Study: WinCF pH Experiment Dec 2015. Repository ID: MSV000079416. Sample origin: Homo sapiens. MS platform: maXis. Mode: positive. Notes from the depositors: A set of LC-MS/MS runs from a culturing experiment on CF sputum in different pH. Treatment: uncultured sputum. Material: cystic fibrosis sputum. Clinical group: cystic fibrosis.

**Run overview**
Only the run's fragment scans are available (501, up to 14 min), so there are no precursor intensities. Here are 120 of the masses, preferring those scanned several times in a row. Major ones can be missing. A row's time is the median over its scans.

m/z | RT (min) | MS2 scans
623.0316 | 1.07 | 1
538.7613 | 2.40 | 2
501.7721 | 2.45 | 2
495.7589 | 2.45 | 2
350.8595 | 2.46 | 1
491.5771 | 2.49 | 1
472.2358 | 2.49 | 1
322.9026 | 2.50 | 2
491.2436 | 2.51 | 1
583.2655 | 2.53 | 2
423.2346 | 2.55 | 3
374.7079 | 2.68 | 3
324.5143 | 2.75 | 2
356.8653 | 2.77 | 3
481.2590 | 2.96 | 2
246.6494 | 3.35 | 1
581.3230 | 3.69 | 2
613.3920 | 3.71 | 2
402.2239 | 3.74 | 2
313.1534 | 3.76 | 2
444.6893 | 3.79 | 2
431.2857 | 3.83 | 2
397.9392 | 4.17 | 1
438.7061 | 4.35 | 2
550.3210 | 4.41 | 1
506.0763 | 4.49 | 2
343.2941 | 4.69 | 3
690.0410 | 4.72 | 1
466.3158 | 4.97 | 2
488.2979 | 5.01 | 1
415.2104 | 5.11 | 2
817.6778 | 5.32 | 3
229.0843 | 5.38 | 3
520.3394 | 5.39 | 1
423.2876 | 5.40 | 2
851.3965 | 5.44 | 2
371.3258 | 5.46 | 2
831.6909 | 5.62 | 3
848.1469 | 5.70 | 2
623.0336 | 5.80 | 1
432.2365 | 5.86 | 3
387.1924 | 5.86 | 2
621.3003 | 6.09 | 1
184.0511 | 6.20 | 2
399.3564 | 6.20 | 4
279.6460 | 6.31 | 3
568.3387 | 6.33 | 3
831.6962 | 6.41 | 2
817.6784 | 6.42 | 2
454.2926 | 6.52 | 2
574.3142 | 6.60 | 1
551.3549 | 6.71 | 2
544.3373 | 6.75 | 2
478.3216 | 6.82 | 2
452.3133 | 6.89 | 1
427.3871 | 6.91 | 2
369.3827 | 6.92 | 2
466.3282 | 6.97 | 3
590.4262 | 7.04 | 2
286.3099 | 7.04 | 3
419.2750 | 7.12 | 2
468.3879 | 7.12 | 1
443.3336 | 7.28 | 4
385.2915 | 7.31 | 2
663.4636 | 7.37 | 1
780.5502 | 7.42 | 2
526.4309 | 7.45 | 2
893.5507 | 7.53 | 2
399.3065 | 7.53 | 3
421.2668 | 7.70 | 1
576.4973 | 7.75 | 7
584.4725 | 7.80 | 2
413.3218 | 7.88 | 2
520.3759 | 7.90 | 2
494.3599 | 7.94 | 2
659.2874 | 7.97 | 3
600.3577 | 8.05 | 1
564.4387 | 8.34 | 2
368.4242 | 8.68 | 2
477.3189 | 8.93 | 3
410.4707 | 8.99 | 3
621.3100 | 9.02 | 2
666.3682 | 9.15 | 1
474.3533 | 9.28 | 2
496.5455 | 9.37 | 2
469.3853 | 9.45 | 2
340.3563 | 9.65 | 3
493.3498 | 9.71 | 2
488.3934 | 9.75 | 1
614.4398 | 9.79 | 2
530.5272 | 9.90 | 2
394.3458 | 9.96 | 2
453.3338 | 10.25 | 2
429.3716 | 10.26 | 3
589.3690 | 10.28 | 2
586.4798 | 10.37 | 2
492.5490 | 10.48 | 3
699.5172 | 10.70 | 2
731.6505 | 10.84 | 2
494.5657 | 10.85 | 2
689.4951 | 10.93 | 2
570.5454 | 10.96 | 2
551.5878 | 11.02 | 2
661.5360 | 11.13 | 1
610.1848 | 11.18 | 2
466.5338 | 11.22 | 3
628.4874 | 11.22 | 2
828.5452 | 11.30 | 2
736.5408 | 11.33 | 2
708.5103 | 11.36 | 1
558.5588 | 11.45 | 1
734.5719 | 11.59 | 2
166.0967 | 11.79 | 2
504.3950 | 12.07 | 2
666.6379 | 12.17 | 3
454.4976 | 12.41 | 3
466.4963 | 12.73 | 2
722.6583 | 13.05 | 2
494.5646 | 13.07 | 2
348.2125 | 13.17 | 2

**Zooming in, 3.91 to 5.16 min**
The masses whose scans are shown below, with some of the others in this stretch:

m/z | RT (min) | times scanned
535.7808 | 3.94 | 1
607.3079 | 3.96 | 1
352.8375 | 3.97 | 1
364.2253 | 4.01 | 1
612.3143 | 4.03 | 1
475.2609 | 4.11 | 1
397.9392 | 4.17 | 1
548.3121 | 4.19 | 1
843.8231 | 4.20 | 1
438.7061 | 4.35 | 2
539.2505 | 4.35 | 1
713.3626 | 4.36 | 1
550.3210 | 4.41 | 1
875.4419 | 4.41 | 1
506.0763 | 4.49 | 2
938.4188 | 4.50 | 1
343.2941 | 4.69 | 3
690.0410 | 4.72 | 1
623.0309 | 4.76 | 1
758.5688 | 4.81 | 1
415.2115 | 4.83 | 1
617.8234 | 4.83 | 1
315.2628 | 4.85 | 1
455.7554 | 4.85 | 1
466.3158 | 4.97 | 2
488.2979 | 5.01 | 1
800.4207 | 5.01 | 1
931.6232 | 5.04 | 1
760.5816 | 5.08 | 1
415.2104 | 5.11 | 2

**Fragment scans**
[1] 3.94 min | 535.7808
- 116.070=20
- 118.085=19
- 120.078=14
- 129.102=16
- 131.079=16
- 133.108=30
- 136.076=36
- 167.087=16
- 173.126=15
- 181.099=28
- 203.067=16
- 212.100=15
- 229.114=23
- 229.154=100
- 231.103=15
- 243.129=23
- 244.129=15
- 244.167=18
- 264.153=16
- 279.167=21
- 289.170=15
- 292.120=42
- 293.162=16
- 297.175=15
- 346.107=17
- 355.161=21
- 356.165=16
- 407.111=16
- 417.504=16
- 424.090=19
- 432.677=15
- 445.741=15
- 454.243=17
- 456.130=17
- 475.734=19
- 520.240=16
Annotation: Fragments with one fitting formula: 116.070 C5H10NO2+. Formula: undetermined. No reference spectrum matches.

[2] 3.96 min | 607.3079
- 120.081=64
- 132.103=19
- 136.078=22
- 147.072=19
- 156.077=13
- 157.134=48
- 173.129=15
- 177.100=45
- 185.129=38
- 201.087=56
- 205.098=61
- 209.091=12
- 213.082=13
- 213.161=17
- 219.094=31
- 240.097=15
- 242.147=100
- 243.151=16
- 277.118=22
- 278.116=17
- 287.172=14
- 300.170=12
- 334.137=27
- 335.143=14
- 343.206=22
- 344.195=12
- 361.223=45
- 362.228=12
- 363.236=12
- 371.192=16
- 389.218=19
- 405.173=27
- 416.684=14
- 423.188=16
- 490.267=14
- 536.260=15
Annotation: Fragments with one fitting formula: 157.134 C8H17N2O+, 120.081 C8H10N+. Commonly read as 120.081 (phenylalanine immonium), though other structures fit. Formula: undetermined. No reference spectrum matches.

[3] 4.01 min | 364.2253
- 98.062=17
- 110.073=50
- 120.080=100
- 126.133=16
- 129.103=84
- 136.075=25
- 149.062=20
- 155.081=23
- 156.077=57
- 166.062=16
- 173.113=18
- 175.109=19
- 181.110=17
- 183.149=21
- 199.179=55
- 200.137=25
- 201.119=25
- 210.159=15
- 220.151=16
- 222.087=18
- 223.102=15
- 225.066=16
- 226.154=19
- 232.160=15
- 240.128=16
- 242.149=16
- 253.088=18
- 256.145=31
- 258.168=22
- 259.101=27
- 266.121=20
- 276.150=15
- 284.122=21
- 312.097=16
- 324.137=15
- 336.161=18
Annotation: Fragments with one fitting formula: 129.103 C6H13N2O+, 120.080 C8H10N+. Commonly read as 120.080 (phenylalanine immonium), though other structures fit. Formula: undetermined. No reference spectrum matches.

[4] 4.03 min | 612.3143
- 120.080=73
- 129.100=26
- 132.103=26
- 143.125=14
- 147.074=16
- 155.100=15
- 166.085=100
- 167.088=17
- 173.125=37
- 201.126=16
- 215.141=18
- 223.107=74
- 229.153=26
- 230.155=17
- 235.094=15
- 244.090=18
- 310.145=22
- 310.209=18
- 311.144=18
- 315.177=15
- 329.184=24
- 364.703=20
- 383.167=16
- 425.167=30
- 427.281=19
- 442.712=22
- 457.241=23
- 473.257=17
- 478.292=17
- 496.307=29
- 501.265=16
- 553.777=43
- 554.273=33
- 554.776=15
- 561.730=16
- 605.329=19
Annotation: Fragments with one fitting formula: 120.080 C8H10N+. Commonly read as 120.080 (phenylalanine immonium), though other structures fit. Formula: undetermined. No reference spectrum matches.

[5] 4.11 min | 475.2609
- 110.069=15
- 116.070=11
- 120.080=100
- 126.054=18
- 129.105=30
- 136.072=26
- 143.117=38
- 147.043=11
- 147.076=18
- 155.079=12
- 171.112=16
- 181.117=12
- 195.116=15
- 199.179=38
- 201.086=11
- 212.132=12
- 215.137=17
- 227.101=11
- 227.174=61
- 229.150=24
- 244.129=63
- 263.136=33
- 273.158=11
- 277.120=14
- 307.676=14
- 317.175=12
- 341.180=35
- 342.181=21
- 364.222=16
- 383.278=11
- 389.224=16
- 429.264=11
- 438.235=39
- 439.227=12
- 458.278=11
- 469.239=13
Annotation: Fragments with one fitting formula: 120.080 C8H10N+, 116.070 C5H10NO2+. Commonly read as 120.080 (phenylalanine immonium), though other structures fit. Formula: undetermined. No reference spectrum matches.

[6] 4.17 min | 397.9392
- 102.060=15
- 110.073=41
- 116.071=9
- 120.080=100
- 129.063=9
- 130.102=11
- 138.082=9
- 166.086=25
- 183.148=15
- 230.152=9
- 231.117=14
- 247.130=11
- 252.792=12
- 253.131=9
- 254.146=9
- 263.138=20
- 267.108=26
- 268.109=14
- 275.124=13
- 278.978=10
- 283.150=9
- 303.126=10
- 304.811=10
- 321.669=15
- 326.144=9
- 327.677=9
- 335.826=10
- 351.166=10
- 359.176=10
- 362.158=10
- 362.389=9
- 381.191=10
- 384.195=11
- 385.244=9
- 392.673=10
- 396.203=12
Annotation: Fragments with one fitting formula: 120.080 C8H10N+, 116.071 C5H10NO2+. Commonly read as 120.080 (phenylalanine immonium), though other structures fit. Formula: undetermined. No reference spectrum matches.

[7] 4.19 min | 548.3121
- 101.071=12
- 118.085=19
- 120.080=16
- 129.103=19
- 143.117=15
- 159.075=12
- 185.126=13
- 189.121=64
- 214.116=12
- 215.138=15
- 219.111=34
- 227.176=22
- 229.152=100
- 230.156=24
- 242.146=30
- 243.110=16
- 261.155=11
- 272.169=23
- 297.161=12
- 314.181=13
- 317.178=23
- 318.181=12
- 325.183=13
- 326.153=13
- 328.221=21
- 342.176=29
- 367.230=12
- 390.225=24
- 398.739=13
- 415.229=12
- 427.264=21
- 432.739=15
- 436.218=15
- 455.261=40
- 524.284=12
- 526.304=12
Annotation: Fragments with one fitting formula: 159.075 C6H11N2O3+, 118.085 C5H12NO2+, 101.071 C4H9N2O+. Formula: undetermined. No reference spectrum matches.

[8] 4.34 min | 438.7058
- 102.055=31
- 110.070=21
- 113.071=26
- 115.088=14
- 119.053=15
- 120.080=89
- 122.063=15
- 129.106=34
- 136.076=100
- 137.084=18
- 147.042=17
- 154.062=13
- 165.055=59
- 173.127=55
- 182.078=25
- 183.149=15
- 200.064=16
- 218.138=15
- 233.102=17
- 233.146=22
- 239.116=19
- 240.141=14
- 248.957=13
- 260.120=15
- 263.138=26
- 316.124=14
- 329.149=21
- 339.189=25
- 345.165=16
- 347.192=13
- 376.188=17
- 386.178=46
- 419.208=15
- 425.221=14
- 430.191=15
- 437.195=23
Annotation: Fragments with one fitting formula: 120.080 C8H10N+, 113.071 C5H9N2O+, 102.055 C4H8NO2+. Commonly read as 120.080 (phenylalanine immonium), though other structures fit. Formula: undetermined. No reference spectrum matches.

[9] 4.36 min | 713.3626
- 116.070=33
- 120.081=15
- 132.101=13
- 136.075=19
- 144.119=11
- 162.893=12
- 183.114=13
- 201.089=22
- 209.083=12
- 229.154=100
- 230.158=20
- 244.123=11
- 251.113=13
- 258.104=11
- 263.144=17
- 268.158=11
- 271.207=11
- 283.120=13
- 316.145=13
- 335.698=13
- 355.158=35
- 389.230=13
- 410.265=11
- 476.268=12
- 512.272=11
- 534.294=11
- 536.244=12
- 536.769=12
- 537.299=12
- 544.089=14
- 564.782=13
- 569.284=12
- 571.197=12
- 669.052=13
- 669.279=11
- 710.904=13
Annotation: Fragments with one fitting formula: 120.081 C8H10N+, 116.070 C5H10NO2+. Formula: undetermined. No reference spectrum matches.

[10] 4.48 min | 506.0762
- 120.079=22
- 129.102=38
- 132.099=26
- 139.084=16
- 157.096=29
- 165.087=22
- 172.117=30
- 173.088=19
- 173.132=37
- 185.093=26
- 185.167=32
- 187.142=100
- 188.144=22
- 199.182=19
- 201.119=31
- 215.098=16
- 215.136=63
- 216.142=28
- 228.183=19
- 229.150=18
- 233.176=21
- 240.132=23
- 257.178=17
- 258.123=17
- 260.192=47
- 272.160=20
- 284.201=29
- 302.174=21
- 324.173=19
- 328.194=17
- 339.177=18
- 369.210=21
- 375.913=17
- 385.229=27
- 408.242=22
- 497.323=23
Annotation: Fragments with one fitting formula: 173.132 C13H17+. Formula: undetermined. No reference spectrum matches.

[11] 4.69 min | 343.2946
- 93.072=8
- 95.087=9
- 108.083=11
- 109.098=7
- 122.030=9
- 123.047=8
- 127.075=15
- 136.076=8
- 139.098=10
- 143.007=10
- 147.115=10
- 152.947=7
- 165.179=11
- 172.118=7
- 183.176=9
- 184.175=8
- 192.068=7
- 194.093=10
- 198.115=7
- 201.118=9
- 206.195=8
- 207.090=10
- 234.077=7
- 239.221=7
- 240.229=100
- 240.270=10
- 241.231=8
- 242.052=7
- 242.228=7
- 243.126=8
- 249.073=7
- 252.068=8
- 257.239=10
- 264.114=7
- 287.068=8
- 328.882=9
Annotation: Best ion formula, uncertain: C19H39N2O3+. Much of the strong signal is not assigned to this ion.

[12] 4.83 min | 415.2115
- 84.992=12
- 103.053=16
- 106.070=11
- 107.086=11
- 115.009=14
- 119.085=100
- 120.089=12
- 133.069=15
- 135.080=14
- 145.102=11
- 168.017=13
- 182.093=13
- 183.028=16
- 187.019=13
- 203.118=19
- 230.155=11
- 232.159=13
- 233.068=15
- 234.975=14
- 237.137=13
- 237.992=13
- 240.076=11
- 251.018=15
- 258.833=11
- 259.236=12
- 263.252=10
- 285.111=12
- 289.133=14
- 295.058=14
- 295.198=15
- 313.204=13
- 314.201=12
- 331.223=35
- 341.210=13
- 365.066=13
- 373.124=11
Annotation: Best ion formula, uncertain: C24H31O6+. A better scan would help confirm this. Much of the strong signal is not assigned to this ion.

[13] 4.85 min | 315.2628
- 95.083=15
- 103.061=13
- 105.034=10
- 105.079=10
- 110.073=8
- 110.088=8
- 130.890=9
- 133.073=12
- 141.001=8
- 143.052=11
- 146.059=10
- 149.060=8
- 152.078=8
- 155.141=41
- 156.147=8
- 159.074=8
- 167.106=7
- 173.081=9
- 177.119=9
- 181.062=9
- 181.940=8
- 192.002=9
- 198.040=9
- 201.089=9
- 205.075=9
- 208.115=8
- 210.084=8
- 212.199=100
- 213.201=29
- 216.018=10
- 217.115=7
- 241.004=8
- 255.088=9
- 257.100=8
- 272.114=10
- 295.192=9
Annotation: Candidate ion formulas, none certain: C17H35N2O3+ 0.32. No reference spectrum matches.

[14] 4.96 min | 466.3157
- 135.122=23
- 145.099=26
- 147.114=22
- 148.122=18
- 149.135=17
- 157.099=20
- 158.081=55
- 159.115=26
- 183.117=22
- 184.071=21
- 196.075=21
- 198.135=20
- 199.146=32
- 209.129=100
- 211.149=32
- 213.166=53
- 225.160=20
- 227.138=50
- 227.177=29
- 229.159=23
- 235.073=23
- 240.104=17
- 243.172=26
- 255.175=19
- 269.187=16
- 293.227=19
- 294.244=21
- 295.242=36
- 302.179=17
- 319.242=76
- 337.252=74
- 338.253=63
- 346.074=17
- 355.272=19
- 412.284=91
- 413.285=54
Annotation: The ion is C26H44NO6+. A better scan would help confirm this.

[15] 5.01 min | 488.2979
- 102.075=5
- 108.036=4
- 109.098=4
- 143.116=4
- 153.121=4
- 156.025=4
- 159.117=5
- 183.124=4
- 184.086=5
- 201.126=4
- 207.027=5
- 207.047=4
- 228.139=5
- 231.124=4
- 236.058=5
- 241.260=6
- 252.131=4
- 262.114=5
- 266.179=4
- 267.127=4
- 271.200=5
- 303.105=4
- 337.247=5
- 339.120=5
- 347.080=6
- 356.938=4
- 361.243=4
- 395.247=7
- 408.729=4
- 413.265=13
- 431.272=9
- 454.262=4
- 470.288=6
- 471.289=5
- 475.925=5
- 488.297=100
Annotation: Best ion formula, uncertain: C26H43NNaO6+. A better scan would help confirm this.
Annotated peaks: 156.025 C4H7NNaO4+; 159.117 C12H15+; 184.086 C11H13NaO+•; 201.126 C14H17O+; 228.139 C15H18NO+; 231.124 C14H17NO2+•; 303.105 C14H18NNaO5+•; 337.247 C22H34NaO+; 413.265 C24H38NaO4+ (loss of C2H5NO2); 431.272 C24H40NaO5+ (loss of C2H3NO); 470.288 C26H41NNaO5+ (loss of H2O); 488.297 C26H43NNaO6+ (precursor)

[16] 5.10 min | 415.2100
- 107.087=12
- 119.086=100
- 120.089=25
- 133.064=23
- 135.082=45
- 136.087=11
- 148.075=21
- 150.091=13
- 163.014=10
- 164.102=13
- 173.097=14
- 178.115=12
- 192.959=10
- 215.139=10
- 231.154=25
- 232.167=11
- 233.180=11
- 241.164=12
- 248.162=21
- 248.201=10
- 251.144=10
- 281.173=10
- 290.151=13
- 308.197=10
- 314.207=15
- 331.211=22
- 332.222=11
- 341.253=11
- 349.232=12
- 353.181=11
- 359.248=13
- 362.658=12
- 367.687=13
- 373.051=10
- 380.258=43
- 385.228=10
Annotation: The ion is C24H31O6+. A better scan would help confirm this. Much of the strong signal is not assigned to this ion.

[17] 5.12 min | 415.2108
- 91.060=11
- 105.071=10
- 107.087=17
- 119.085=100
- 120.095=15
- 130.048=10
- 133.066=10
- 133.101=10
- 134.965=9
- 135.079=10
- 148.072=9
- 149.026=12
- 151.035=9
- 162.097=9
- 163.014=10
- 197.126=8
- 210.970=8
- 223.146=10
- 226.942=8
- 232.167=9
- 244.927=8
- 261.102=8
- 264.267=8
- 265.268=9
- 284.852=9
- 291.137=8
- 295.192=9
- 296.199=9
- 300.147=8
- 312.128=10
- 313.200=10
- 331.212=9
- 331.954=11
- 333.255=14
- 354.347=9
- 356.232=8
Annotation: The ion is C24H31O6+. A better scan would help confirm this.

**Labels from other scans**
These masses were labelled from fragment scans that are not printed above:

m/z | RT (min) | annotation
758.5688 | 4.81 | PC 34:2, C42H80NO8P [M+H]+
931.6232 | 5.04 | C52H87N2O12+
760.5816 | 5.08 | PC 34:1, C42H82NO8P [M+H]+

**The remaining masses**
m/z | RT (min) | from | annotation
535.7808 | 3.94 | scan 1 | unlabelled
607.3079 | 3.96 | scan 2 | unlabelled
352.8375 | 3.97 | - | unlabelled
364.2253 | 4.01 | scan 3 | unlabelled
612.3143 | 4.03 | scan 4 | unlabelled
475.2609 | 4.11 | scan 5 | unlabelled
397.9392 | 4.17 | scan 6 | unlabelled
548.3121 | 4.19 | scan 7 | unlabelled
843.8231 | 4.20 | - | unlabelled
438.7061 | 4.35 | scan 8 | unlabelled
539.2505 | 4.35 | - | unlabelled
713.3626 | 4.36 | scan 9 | unlabelled
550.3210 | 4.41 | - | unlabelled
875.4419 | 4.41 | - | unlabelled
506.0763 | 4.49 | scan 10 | unlabelled
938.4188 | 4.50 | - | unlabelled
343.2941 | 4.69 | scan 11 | tentatively C19H39N2O3+ (the spectrum may be mixed)
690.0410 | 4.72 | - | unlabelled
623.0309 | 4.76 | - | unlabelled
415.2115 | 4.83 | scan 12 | tentatively C24H31O6+ (the spectrum may be mixed)
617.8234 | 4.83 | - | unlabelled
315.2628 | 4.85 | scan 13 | unlabelled
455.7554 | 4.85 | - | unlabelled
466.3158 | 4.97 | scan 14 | probably C26H44NO6+
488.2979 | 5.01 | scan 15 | tentatively C26H43NNaO6+
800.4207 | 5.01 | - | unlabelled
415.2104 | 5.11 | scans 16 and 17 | probably C24H31O6+ (the spectrum may be mixed)